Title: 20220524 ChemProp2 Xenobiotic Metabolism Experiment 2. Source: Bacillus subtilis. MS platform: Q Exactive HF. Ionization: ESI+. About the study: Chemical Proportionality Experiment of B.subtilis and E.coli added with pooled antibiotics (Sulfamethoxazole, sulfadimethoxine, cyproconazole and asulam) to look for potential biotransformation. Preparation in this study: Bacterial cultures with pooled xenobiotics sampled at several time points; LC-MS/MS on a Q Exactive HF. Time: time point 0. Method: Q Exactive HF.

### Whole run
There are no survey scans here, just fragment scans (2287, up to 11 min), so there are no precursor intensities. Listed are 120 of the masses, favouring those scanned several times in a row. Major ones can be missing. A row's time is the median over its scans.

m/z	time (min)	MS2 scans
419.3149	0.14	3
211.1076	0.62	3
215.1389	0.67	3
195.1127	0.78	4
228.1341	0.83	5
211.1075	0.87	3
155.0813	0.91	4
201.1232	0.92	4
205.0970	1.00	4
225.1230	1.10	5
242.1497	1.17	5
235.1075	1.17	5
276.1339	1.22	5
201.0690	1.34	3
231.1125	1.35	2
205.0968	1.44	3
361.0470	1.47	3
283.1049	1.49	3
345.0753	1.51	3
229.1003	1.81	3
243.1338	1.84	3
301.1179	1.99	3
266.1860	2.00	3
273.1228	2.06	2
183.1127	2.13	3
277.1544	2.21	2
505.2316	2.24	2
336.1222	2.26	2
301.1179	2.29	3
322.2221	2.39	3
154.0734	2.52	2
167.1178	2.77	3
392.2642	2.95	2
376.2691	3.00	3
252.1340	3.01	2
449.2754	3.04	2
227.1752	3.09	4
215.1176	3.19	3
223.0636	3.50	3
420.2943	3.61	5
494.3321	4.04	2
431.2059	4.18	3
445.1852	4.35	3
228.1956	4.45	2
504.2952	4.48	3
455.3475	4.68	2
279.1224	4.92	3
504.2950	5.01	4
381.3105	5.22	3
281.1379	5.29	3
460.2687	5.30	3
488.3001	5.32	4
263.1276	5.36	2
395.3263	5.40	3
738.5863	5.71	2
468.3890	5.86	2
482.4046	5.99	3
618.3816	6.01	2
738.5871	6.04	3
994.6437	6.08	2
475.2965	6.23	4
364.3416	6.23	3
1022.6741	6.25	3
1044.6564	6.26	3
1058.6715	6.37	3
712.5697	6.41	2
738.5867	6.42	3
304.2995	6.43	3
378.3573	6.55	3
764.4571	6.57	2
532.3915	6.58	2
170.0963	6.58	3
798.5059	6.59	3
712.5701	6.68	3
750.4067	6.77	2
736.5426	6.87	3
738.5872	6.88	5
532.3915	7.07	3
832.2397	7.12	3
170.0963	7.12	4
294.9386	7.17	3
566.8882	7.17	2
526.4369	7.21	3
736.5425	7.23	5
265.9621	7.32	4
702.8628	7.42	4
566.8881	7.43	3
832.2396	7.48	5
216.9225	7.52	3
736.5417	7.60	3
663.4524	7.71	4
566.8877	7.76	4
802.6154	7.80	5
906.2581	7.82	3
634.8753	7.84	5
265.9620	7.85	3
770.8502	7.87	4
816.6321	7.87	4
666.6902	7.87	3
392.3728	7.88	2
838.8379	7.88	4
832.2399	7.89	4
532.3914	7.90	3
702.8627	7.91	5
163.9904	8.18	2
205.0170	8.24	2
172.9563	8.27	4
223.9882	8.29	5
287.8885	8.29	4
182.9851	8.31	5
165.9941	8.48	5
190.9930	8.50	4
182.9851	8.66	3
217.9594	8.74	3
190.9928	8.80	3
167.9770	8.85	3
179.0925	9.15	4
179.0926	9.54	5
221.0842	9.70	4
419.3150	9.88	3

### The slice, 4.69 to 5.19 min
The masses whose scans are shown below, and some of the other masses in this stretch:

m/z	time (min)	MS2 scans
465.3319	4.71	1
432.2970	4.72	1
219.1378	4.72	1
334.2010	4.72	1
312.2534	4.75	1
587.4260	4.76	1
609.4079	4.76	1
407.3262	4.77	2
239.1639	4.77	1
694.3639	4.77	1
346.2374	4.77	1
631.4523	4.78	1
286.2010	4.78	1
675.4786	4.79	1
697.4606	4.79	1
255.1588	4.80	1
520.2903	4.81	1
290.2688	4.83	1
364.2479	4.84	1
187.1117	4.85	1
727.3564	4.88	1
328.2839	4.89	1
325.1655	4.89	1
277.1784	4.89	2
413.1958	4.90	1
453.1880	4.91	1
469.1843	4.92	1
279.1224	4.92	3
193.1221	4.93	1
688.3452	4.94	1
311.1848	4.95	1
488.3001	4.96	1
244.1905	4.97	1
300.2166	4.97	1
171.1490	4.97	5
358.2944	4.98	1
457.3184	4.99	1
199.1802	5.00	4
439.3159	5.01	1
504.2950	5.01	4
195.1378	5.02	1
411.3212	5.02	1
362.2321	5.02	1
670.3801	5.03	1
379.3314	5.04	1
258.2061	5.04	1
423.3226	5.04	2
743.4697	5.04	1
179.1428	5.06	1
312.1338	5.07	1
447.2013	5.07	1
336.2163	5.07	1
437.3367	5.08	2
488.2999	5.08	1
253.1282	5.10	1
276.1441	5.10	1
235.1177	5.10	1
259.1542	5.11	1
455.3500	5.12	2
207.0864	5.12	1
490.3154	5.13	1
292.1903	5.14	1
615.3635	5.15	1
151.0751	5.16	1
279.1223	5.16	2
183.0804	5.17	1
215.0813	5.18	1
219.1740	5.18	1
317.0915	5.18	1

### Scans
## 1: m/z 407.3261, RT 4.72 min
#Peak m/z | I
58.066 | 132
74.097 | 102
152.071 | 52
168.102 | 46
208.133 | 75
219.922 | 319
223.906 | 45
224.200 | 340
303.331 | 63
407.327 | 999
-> By mass alone: 152.071 C8H10NO2+, 74.097 C4H12N+, 58.066 C3H8N+.

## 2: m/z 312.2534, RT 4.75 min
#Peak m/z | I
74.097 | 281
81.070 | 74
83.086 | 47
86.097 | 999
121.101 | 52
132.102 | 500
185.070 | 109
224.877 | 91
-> Likely the lipid FA 12:1 amide of leucine (C18H33NO3, [M+H]+). Estimated probability 0.76.
Fragment ions:
- 132.102 = C6H14NO2+
- 121.101 = C9H13+
- 86.097 = C5H12N+
- 83.086 = C6H11+
- 81.070 = C6H9+
- 74.097 = C4H12N+

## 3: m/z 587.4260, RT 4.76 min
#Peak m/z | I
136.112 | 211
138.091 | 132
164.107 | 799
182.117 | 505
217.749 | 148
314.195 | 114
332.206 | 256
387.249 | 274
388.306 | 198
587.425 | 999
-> Candidate ion formulas, none certain: C31H59N2O8+ 0.85. The first would be C31H58N2O8 as [M+H]+. If C31H59N2O8+: assigned product ions: 388.306 C21H42NO5+, 387.249 C19H35N2O6+, 332.206 C16H30NO6+, 314.195 C16H28NO5+, 182.117 C10H16NO2+, 164.107 C10H14NO+, 138.091 C8H12NO+, 136.112 C9H14N+.

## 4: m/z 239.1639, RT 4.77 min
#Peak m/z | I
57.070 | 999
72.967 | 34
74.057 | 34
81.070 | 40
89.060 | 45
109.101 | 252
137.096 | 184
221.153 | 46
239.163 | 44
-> Likely formula C14H22O3 ([M+H]+, ion C14H23O3+). Estimated probability 0.90.
Fragment ions:
- 239.163 = precursor
- 221.153 = C14H21O2+ (H2O lost)
- 137.096 = C9H13O+
- 109.101 = C8H13+
- 81.070 = C6H9+
- 57.070 = C4H9+

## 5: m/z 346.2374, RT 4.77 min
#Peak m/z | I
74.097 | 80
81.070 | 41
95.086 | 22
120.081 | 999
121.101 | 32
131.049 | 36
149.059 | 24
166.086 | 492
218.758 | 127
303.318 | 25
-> Likely formula C21H31NO3 ([M+H]+, ion C21H32NO3+). Estimated probability 0.82. Class: Carboxylic acids and derivatives.
Fragment ions:
- 166.086 = C9H12NO2+
- 120.081 = C8H10N+
- 81.070 = C6H9+
- 74.097 = C4H12N+

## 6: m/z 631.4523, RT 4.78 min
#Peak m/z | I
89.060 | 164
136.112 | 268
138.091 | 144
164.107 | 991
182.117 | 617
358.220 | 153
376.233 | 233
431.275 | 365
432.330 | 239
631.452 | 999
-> By mass alone: 164.107 C10H14NO+, 138.091 C8H12NO+, 136.112 C9H14N+, 89.060 C4H9O2+.

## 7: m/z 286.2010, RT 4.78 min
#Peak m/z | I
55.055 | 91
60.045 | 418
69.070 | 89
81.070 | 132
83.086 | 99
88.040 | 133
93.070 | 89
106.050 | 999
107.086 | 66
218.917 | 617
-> The ion is C15H28NO4+. Estimated probability 1.00. Class: Carboxylic acids and derivatives.
Fragment ions:
- 107.086 = C8H11+
- 106.050 = C3H8NO3+
- 93.070 = C7H9+
- 88.040 = C3H6NO2+
- 83.086 = C6H11+
- 81.070 = C6H9+
- 69.070 = C5H9+
- 60.045 = C2H6NO+
- 55.055 = C4H7+

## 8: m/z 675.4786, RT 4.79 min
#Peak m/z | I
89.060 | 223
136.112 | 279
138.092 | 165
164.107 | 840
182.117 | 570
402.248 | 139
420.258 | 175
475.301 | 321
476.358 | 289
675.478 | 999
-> By mass alone: 164.107 C10H14NO+, 138.092 C8H12NO+, 136.112 C9H14N+, 89.060 C4H9O2+. Candidate ion formulas, none certain: C35H67N2O10+ 0.39.

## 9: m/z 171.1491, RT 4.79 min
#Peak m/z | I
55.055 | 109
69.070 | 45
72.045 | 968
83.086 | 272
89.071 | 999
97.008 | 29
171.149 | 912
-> Likely formula C9H18N2O ([M+H]+, ion C9H19N2O+). Estimated probability 0.90.
Ranked candidates for C9H18N2O [M+H]+:
- 3-Cyclohexyl-1,1-dimethylurea, CN(C)C(=O)NC1CCCCC1: 28%
- not listed: 72%
Fragment ions:
- 171.149 = precursor
- 89.071 = C3H9N2O+ (C6H10 lost)
- 83.086 = C6H11+ (C3H8N2O lost)
- 72.045 = C3H6NO+ (C6H13N lost)
- 69.070 = C5H9+
- 55.055 = C4H7+

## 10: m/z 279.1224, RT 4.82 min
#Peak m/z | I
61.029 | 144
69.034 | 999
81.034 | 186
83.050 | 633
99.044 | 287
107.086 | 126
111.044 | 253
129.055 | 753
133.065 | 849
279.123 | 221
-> The ion is C15H19O5+. Estimated probability 1.00.
Fragment ions:
- 279.123 = precursor
- 133.065 = C9H9O+
- 129.055 = C6H9O3+
- 111.044 = C6H7O2+
- 107.086 = C8H11+
- 99.044 = C5H7O2+
- 83.050 = C5H7O+
- 81.034 = C5H5O+
- 69.034 = C4H5O+
- 61.029 = C2H5O2+

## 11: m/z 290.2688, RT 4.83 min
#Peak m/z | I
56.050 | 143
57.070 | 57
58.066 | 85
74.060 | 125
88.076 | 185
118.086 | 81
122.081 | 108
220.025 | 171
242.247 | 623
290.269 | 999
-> Likely formula C16H35NO3 ([M+H]+, ion C16H36NO3+). Estimated probability 0.88. Class: Organonitrogen compounds.
Ranked candidates for C16H35NO3 [M+H]+:
- N,N-bis(2-hydroxyethyl)dodecan-1-amine oxide, CCCCCCCCCCCC[N+]([O-])(CCO)CCO: 49%
- not listed: 51%
Fragment ions:
- 290.269 = precursor
- 242.247 = C15H32NO+ (CH4O2 lost)
- 122.081 = C4H12NO3+
- 118.086 = C5H12NO2+
- 88.076 = C4H10NO+
- 74.060 = C3H8NO+
- 58.066 = C3H8N+
- 57.070 = C4H9+
- 56.050 = C3H6N+

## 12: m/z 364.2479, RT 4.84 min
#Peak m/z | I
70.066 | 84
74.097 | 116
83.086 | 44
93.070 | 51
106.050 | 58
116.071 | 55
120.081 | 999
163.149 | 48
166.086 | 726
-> Likely formula C21H33NO4 ([M+H]+, ion C21H34NO4+). Estimated probability 0.90. Class: Carboxylic acids and derivatives.
Ranked candidates for C21H33NO4 [M+H]+:
- 2-(12-hydroxydodecanoylamino)-3-phenylpropanoic acid, O=C(CCCCCCCCCCCO)NC(Cc1ccccc1)C(=O)O: 12%
- 3-hydroxylauroyl phenylalanine, CCCCCCCCCC(O)CC(=O)NC(Cc1ccccc1)C(=O)O (in silico): 4%
- not listed: 84%
Fragment ions:
- 166.086 = C9H12NO2+
- 163.149 = C12H19+
- 120.081 = C8H10N+
- 116.071 = C5H10NO2+
- 106.050 = C3H8NO3+
- 93.070 = C7H9+
- 83.086 = C6H11+
- 74.097 = C4H12N+
- 70.066 = C4H8N+

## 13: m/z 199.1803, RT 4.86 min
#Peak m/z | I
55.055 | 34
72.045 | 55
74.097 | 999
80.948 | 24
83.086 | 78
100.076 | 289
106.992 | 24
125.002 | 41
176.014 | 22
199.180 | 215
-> Likely formula C11H22N2O ([M+H]+, ion C11H23N2O+). Estimated probability 0.95. Class: Organic carbonic acids and derivatives.
Ranked candidates for C11H22N2O [M+H]+:
- 3-cyclohexyl-1,1-diethylurea, CCN(CC)C(=O)NC1CCCCC1: 20%
- not listed: 80%
Fragment ions:
- 199.180 = precursor
- 100.076 = C5H10NO+ (C6H13N lost)
- 83.086 = C6H11+
- 74.097 = C4H12N+
- 72.045 = C3H6NO+

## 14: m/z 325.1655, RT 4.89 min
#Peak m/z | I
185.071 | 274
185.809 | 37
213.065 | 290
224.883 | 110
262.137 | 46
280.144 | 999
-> Likely formula C18H20N4O2 ([M+H]+, ion C18H21N4O2+). Estimated probability 0.84.
Fragment ions:
- 280.144 = C17H18N3O+ (CH3NO lost)
- 213.065 = C12H9N2O2+
- 185.071 = C11H9N2O+

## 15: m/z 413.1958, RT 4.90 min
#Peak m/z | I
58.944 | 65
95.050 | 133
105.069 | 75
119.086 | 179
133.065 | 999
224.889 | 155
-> By mass alone: 119.086 C9H11+. Candidate ion formulas, none certain: C24H29O6+ 0.37.

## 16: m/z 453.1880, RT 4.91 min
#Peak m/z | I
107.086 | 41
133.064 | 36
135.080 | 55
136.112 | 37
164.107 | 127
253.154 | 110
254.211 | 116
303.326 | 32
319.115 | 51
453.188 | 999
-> By mass alone: 164.107 C10H14NO+, 136.112 C9H14N+, 135.080 C9H11O+, 133.064 C9H9O+, 107.086 C8H11+.

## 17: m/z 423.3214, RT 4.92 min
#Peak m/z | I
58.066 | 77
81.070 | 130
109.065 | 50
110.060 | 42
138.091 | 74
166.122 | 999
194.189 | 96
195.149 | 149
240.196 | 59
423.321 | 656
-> The ion is C24H43N2O4+. Estimated probability 0.95. Class: Carboxylic acids and derivatives.
Fragment ions:
- 423.321 = precursor
- 240.196 = C14H26NO2+
- 195.149 = C11H19N2O+
- 194.189 = C13H24N+
- 166.122 = C10H16NO+
- 138.091 = C8H12NO+
- 110.060 = C6H8NO+
- 109.065 = C7H9O+
- 81.070 = C6H9+
- 58.066 = C3H8N+

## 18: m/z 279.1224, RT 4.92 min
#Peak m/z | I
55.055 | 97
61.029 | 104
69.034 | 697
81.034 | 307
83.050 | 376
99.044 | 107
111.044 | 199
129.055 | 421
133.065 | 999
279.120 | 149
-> The ion is C15H19O5+. Estimated probability 1.00.
Fragment ions:
- 279.120 = precursor
- 133.065 = C9H9O+
- 129.055 = C6H9O3+
- 111.044 = C6H7O2+
- 99.044 = C5H7O2+
- 83.050 = C5H7O+
- 81.034 = C5H5O+
- 69.034 = C4H5O+
- 61.029 = C2H5O2+
- 55.055 = C4H7+

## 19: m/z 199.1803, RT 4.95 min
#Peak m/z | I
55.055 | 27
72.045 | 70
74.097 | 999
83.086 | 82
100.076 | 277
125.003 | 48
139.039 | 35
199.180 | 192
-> Likely formula C11H22N2O ([M+H]+, ion C11H23N2O+). Estimated probability 0.96. Class: Organic carbonic acids and derivatives.
Ranked candidates for C11H22N2O [M+H]+:
- 3-cyclohexyl-1,1-diethylurea, CCN(CC)C(=O)NC1CCCCC1: 20%
- not listed: 80%
Fragment ions:
- 199.180 = precursor
- 100.076 = C5H10NO+ (C6H13N lost)
- 83.086 = C6H11+
- 74.097 = C4H12N+
- 72.045 = C3H6NO+

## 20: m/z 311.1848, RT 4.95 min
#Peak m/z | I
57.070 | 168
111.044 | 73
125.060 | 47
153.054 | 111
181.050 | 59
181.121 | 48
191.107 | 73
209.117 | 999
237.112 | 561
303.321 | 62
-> Likely formula C17H26O5 ([M+H]+, ion C17H27O5+). Estimated probability 0.81.
Fragment ions:
- 237.112 = C13H17O4+ (C4H10O lost)
- 209.117 = C12H17O3+
- 191.107 = C12H15O2+
- 181.050 = C9H9O4+
- 153.054 = C8H9O3+
- 125.060 = C7H9O2+
- 111.044 = C6H7O2+
- 57.070 = C4H9+

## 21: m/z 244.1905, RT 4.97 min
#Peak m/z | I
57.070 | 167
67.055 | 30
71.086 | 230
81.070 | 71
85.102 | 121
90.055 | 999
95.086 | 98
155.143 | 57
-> Likely formula C13H25NO3 ([M+H]+, ion C13H26NO3+). Estimated probability 0.99. Class: Carboxylic acids and derivatives.
Ranked candidates for C13H25NO3 [M+H]+:
- Ala-C10:0, CCCCCCCCCC(=O)NC(C)C(=O)O: 24%
- not listed: 76%
Fragment ions:
- 155.143 = C10H19O+ (C3H7NO2 lost)
- 95.086 = C7H11+
- 90.055 = C3H8NO2+
- 85.102 = C6H13+
- 81.070 = C6H9+
- 71.086 = C5H11+
- 57.070 = C4H9+

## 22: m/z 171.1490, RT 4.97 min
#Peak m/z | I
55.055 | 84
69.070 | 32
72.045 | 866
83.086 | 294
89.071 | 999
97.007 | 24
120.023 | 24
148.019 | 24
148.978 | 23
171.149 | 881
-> Likely formula C9H18N2O ([M+H]+, ion C9H19N2O+). Estimated probability 0.90.
Ranked candidates for C9H18N2O [M+H]+:
- 3-Cyclohexyl-1,1-dimethylurea, CN(C)C(=O)NC1CCCCC1: 28%
- not listed: 72%
Fragment ions:
- 171.149 = precursor
- 89.071 = C3H9N2O+ (C6H10 lost)
- 83.086 = C6H11+ (C3H8N2O lost)
- 72.045 = C3H6NO+ (C6H13N lost)
- 55.055 = C4H7+

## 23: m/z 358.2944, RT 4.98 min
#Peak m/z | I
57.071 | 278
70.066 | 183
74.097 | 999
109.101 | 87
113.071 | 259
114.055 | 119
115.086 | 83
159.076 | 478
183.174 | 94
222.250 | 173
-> By mass alone: 115.086 C5H11N2O+, 114.055 C5H8NO2+, 113.071 C5H9N2O+, 109.101 C8H13+, 70.066 C4H8N+.

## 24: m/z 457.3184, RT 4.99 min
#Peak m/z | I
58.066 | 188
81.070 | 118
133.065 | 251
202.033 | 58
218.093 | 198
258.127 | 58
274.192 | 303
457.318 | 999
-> By mass alone: 81.070 C6H9+. Candidate ion formulas, none certain: C24H46N2O4P+ 0.42.

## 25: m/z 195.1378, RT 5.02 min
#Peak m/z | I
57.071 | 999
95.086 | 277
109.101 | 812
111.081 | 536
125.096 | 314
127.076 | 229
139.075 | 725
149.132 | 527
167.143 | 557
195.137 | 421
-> The ion is C12H19O2+. Estimated probability 1.00.
Fragment ions:
- 195.137 = precursor
- 167.143 = C11H19O+ (CO lost)
- 149.132 = C11H17+ (CH2O2 lost)
- 139.075 = C8H11O2+ (C4H8 lost)
- 127.076 = C7H11O2+ (C5H8 lost)
- 125.096 = C8H13O+ (C4H6O lost)
- 111.081 = C7H11O+ (C5H8O lost)
- 109.101 = C8H13+ (C4H6O2 lost)
- 95.086 = C7H11+
- 57.071 = C4H9+

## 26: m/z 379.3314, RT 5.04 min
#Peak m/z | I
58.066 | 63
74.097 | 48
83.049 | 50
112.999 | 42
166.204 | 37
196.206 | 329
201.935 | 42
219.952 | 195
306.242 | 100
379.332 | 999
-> By mass alone: 83.049 C5H7O+, 74.097 C4H12N+.

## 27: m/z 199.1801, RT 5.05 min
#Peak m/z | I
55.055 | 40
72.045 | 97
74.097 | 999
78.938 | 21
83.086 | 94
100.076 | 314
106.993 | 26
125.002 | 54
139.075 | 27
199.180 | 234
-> Likely formula C11H22N2O ([M+H]+, ion C11H23N2O+). Estimated probability 0.96. Class: Organic carbonic acids and derivatives.
Ranked candidates for C11H22N2O [M+H]+:
- 3-cyclohexyl-1,1-diethylurea, CCN(CC)C(=O)NC1CCCCC1: 20%
- not listed: 80%
Fragment ions:
- 199.180 = precursor
- 100.076 = C5H10NO+ (C6H13N lost)
- 83.086 = C6H11+
- 74.097 = C4H12N+
- 72.045 = C3H6NO+

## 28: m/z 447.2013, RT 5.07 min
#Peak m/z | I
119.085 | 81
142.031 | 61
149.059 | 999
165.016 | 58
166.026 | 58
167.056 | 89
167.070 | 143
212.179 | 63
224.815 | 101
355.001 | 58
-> Best ion formula, uncertain: C24H31O8+. Estimated probability 0.71.
Fragment ions:
- 167.070 = C9H11O3+
- 167.056 = C5H11O6+
- 149.059 = C9H9O2+
- 119.085 = C9H11+

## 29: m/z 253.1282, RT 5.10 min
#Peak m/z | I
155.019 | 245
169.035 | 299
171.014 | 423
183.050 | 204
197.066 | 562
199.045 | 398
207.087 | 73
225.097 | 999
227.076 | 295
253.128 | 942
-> Neutral losses: C2H4 to 225.097, C4H8 to 197.066.

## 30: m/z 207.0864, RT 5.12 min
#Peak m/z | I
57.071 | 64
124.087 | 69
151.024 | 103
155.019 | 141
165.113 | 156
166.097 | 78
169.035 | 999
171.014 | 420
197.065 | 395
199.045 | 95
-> Neutral losses: C4H8 to 151.024.

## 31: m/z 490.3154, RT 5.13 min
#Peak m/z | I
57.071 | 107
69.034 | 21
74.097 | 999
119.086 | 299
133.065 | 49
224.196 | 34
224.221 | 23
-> Best ion formula, uncertain: C28H44NO6+. Estimated probability 0.71. Class: Prenol lipids.
Ranked candidates for C28H43NO6 [M+H]+:
- C=C1CCC2C(C)(COC(C)=O)C(OC(C)=O)CCC2(C)C1CC(NCCCC)C1=CCOC1=O: 22%
- CCN(CC)Cc1ccc(C(C)OC2OC3OC4(C)CCC5C(C)CCC(C2C)C35OO4)cc1O: 8%
- not listed: 70%
Fragment ions:
- 133.065 = C9H9O+
- 119.086 = C9H11+
- 74.097 = C4H12N+
- 57.071 = C4H9+

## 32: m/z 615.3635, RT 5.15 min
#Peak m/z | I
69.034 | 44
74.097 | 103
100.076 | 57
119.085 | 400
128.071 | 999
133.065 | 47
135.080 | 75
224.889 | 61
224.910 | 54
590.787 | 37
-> Candidate ion formulas, none certain: C34H51N2O8+ 0.55. If C34H51N2O8+: fragments: 135.080 C9H11O+, 133.065 C9H9O+, 128.071 C6H10NO2+, 119.085 C9H11+, 100.076 C5H10NO+, 74.097 C4H12N+, 69.034 C4H5O+.

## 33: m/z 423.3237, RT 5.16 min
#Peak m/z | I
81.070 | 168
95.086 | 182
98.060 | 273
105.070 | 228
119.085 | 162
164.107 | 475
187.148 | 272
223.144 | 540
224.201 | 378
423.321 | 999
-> By mass alone: 164.107 C10H14NO+, 119.085 C9H11+, 105.070 C8H9+, 98.060 C5H8NO+, 95.086 C7H11+, 81.070 C6H9+.

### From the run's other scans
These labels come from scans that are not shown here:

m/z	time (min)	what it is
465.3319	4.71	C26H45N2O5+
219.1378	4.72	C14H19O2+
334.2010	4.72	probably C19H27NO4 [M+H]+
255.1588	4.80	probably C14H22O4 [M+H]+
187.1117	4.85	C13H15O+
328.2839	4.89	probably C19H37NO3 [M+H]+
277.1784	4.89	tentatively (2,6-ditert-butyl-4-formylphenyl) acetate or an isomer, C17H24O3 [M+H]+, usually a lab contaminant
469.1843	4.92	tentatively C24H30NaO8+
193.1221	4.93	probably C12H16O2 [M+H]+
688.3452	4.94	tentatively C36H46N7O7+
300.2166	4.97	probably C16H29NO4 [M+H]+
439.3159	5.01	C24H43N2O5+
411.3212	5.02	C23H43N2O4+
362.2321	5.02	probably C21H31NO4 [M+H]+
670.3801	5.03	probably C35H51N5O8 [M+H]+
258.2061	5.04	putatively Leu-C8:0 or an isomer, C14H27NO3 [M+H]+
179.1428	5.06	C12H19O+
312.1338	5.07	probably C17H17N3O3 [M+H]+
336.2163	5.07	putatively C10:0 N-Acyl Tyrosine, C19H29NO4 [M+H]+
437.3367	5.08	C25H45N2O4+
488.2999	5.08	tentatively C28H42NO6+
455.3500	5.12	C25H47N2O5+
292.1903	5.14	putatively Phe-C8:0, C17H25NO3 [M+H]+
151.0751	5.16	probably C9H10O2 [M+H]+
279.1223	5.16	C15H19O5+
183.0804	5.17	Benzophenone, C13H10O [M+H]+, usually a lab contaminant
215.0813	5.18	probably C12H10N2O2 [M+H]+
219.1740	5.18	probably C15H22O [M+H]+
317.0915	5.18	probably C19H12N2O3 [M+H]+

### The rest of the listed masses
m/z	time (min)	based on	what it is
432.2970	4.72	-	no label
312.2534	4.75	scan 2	likely FA 12:1 amide of leucine, C18H33NO3 [M+H]+
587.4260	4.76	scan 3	no label
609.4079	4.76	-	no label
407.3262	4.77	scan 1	no label
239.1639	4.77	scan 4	probably C14H22O3 [M+H]+
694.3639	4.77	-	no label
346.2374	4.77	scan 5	probably C21H31NO3 [M+H]+
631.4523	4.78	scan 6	no label
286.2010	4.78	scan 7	C15H28NO4+
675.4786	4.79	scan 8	no label
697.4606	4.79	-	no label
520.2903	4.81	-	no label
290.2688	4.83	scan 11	probably C16H35NO3 [M+H]+
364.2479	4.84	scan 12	probably C21H33NO4 [M+H]+
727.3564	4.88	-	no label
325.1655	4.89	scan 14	probably C18H20N4O2 [M+H]+
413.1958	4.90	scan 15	no label
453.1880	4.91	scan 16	no label
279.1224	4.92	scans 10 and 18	C15H19O5+
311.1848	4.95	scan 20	probably C17H26O5 [M+H]+
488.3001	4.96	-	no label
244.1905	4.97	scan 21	probably C13H25NO3 [M+H]+
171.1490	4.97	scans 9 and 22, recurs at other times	probably C9H18N2O [M+H]+ (perhaps background, or a peak's tail)
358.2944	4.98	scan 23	no label
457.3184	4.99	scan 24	no label
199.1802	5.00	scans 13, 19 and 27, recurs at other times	probably C11H22N2O [M+H]+ (perhaps background, or a peak's tail)
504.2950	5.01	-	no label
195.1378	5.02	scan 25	C12H19O2+
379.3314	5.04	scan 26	no label
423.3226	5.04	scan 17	C24H43N2O4+
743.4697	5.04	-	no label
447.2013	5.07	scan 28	tentatively C24H31O8+
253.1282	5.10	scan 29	no label
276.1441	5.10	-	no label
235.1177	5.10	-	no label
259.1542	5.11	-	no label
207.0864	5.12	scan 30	no label
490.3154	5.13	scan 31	tentatively C28H44NO6+
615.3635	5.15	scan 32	no label